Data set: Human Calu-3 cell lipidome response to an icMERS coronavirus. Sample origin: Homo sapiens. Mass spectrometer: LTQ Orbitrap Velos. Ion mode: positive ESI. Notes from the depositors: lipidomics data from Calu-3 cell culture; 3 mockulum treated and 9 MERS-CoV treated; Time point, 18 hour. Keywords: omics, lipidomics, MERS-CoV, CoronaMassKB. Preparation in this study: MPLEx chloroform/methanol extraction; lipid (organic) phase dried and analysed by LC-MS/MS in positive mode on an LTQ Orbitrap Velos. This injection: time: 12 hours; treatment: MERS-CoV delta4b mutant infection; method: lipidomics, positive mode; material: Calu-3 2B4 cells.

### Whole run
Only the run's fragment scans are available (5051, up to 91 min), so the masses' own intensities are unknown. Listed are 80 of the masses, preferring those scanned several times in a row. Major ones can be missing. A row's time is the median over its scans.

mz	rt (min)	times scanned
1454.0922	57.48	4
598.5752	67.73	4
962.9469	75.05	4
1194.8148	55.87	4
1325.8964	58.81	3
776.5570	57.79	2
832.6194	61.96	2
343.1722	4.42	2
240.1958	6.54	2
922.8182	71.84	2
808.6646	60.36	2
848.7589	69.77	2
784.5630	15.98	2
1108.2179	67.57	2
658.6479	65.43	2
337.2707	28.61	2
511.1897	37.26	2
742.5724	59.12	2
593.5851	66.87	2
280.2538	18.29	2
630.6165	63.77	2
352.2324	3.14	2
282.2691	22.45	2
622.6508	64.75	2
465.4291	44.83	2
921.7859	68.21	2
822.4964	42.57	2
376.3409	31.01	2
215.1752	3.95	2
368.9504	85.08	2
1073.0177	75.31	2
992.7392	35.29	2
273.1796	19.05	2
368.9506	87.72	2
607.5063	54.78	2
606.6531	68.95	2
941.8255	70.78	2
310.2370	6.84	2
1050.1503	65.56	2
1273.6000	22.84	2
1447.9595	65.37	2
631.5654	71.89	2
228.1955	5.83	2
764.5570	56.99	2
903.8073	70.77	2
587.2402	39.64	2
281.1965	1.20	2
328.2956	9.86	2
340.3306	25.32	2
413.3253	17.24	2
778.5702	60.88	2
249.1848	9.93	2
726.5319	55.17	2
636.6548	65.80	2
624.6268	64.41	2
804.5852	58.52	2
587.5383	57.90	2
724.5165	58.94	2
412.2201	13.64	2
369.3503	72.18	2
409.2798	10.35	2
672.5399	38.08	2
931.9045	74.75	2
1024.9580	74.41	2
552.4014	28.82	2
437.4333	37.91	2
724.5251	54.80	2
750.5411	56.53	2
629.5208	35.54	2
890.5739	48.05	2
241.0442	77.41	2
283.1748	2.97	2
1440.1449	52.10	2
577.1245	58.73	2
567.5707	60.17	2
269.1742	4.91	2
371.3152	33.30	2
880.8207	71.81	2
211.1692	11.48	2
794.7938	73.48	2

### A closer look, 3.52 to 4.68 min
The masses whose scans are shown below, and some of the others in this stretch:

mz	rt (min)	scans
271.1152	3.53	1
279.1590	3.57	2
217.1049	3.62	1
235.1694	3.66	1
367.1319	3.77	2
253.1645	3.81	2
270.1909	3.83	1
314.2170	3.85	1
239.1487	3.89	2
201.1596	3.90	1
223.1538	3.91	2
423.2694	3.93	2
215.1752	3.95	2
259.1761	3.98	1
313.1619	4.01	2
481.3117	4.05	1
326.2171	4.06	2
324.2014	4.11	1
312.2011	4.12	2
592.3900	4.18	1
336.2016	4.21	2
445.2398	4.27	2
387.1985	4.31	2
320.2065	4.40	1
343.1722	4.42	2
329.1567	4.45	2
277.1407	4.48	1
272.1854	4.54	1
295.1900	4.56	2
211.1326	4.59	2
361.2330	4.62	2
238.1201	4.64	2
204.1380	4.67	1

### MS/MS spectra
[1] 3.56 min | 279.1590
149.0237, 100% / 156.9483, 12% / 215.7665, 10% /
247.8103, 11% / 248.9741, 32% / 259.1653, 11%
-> Likely formula C16H22O4 ([M+H]+, ion C16H23O4+). Likely class: Benzene and substituted derivatives.
Structure candidates for C16H22O4 [M+H]+, most likely first:
0.15 Octyl hydrogen phthalate, CCCCCCCCOC(=O)c1ccccc1C(=O)O
0.03 Dibutyl phthalate, CCCCOC(=O)c1ccccc1C(=O)OCCCC
0.03 MEHP, CCCCC(CC)COC(=O)c1ccccc1C(=O)O
0.79 not listed

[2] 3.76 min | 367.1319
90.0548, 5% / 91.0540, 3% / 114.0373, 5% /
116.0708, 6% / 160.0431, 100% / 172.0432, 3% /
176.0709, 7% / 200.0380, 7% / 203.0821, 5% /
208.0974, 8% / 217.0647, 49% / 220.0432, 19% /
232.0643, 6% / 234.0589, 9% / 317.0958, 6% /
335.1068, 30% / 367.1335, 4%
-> [M+H]+ of C17H22N2O5S, probably COC(=O)C(NC(=O)Cc1ccccc1)C1NC(C(=O)O)C(C)(C)S1.
Structure candidates for C17H22N2O5S [M+H]+, most likely first:
0.72 COC(=O)C(NC(=O)Cc1ccccc1)C1NC(C(=O)O)C(C)(C)S1
0.28 not listed

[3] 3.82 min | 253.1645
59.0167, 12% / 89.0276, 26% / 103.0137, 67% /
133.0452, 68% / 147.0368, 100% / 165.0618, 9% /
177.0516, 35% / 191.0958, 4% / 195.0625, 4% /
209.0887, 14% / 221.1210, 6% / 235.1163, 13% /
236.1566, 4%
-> Composition C11H25O6+; not identified further. This scan alone may not settle the call. Much of the strong signal is not assigned to this ion.

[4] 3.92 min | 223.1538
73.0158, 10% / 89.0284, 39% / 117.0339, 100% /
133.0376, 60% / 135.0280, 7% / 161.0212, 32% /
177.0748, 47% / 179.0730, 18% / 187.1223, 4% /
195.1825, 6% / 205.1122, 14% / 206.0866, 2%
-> Composition C10H23O5+; not identified further. This scan alone may not settle the call. Much of the strong signal is not assigned to this ion.

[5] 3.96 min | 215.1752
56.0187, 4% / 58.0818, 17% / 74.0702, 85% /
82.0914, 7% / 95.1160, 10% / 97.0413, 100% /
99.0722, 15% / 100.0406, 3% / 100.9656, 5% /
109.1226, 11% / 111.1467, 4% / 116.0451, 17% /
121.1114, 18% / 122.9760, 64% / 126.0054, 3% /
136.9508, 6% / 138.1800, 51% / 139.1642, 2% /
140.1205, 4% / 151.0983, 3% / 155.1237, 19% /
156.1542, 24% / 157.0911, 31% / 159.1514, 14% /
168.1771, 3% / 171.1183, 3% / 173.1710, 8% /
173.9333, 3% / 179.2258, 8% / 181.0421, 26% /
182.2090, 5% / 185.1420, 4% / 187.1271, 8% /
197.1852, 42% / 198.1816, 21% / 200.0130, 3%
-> Composition C11H23N2O2+; not identified further. This scan alone may not settle the call. Much of the strong signal is not assigned to this ion.

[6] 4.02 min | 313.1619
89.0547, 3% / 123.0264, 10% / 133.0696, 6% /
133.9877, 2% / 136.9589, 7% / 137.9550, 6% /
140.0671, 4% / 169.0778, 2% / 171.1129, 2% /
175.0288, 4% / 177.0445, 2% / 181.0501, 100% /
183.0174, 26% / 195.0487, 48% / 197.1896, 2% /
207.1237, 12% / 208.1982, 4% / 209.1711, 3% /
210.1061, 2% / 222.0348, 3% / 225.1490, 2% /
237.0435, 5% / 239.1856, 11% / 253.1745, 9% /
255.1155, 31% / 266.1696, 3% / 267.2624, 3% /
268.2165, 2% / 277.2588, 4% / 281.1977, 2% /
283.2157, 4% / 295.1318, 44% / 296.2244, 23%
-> Ion formula probably C14H26NaO6+. This scan alone may not settle the call. Much of the strong signal is not assigned to this ion.

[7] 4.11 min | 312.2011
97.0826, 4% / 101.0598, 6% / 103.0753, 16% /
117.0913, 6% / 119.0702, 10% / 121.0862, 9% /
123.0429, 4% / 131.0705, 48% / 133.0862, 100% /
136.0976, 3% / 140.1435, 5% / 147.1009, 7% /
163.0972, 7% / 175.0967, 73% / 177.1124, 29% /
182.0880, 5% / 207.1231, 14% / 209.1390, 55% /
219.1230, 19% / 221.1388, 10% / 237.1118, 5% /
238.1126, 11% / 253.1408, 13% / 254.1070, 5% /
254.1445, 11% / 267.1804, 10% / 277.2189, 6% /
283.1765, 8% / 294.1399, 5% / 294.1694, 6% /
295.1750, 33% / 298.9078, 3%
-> [M+NH4]+ of C13H26O7; best candidate, uncertain: COCCOCCOCCOCCOCCC(=O)OC.
Structure candidates for C13H26O7 [M+NH4]+, most likely first:
0.54 COCCOCCOCCOCCOCCC(=O)OC
0.05 COCCOCCOCCOCCOCCOCC=O
0.41 not listed

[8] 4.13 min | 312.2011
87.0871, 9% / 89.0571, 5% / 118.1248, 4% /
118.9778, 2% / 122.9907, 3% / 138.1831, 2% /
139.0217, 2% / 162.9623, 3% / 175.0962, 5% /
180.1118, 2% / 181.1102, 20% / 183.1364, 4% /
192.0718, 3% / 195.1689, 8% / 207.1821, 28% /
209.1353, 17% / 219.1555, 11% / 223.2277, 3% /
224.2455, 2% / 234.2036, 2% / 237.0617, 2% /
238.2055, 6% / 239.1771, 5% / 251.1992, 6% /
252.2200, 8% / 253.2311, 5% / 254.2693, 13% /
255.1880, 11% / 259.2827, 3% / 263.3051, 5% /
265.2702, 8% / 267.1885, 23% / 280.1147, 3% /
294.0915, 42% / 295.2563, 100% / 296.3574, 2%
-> Composition C13H30NO7+; not identified further. This scan alone may not settle the call. Much of the strong signal is not assigned to this ion.

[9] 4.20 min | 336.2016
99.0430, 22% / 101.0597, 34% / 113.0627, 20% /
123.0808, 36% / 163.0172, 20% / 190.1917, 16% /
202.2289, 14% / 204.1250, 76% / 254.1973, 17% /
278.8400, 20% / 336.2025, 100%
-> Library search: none. No formula scored well. Low-mass fragments fit 123.0808 C8H11O+, 101.0597 C5H9O2+.

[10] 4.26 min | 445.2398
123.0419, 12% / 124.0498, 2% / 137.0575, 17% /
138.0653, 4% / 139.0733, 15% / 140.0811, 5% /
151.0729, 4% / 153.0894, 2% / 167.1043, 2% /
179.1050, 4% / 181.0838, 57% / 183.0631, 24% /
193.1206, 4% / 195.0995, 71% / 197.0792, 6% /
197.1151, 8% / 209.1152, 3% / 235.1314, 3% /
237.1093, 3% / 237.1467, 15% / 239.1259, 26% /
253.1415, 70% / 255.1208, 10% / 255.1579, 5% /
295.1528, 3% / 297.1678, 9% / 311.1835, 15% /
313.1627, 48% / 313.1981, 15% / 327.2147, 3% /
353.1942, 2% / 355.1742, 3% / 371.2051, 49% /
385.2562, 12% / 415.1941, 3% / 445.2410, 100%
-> Peaks explained: 371.2051 C17H32NaO7+, 313.1627 C14H26NaO6+, 253.1415 C12H22NaO4+, 239.1259 C11H20NaO4+, 195.0995 C9H16NaO3+, 181.0838 C8H14NaO3+. Ion formula probably C20H38NaO9+.

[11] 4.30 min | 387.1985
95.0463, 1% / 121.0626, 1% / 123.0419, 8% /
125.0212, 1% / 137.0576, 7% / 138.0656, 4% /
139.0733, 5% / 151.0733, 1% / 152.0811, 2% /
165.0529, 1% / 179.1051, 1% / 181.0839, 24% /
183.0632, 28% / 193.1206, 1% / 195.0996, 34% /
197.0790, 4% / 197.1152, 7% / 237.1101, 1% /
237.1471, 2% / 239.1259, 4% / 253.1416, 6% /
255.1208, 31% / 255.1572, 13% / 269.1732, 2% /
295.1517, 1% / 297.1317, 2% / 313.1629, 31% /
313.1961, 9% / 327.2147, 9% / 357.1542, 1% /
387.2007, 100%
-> Likely formula C17H32O8 ([M+Na]+, ion C17H32NaO8+).

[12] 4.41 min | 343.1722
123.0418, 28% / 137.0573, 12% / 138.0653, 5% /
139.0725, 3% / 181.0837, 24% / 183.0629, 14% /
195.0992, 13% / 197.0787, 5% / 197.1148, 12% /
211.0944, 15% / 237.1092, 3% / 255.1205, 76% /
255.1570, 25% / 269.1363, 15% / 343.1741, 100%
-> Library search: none. Candidate ion formulas, none certain: C15H28NaO7+, score 0.25. Neutral losses: C6H10O4 to 197.1148.

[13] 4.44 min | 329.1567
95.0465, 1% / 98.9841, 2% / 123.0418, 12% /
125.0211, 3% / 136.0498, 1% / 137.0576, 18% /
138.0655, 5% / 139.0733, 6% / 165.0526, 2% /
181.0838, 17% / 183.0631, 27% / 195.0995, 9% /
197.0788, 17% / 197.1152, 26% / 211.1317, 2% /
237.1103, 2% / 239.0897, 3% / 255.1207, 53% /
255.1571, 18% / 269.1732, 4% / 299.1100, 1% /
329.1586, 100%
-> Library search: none. Candidate ion formulas, none certain: C14H26NaO7+, score 0.14. Neutral losses: C2H2O3 to 255.1571, C5H8O4 to 197.1152.

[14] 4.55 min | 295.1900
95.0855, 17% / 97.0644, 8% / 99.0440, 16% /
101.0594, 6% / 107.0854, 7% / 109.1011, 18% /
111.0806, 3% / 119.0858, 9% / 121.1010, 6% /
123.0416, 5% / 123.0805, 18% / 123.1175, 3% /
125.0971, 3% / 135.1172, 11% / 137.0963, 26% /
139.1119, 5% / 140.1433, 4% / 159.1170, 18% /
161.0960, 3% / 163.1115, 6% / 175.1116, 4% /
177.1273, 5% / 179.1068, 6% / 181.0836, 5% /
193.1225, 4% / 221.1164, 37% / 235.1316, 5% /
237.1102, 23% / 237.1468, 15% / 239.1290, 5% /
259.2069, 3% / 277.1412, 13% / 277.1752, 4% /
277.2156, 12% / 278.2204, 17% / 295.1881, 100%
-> Ion formula probably C17H27O4+. This scan alone may not settle the call.

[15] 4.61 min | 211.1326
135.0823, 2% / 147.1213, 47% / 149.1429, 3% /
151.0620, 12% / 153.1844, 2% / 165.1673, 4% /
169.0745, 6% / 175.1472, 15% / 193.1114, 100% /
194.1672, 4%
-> Composition C12H19O3+; not identified further. This scan alone may not settle the call. Much of the strong signal is not assigned to this ion.

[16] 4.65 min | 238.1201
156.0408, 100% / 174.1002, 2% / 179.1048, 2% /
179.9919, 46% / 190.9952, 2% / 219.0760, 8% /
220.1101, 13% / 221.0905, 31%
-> Ion formula probably C11H21KNO2+. This ion alone may not settle the call.

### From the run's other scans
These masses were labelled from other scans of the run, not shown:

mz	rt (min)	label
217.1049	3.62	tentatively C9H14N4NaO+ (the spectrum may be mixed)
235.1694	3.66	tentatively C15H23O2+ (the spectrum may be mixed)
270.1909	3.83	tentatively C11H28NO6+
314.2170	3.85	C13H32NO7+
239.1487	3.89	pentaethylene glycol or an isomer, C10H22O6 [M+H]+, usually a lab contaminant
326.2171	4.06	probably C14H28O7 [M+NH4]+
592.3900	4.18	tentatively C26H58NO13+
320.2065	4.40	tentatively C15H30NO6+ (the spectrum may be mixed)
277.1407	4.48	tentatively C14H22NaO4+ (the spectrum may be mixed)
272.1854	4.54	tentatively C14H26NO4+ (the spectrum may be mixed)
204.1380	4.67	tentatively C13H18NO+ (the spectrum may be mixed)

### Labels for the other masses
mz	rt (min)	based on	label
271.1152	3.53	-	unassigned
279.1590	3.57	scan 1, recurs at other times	probably C16H22O4 [M+H]+ (perhaps background, or a peak's tail)
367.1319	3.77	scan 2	likely COC(=O)C(NC(=O)Cc1ccccc1)C1NC(C(=O)O)C(C)(C)S1, C17H22N2O5S [M+H]+
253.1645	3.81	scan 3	probably C11H25O6+ (the spectrum may be mixed)
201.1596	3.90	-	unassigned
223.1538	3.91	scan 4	probably C10H23O5+ (the spectrum may be mixed)
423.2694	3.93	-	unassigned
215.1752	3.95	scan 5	probably C11H23N2O2+ (the spectrum may be mixed)
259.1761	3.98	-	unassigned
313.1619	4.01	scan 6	tentatively C14H26NaO6+ (the spectrum may be mixed)
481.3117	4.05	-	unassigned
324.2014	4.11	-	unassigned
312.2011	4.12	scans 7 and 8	tentatively COCCOCCOCCOCCOCCC(=O)OC, C13H26O7 [M+NH4]+, usually a lab contaminant
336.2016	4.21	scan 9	unassigned
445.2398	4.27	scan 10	tentatively C20H38NaO9+
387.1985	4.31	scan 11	probably C17H32O8 [M+Na]+
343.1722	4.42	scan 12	unassigned
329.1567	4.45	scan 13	unassigned
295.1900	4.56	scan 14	tentatively C17H27O4+
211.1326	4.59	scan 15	probably C12H19O3+ (the spectrum may be mixed)
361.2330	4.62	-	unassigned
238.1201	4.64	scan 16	tentatively C11H21KNO2+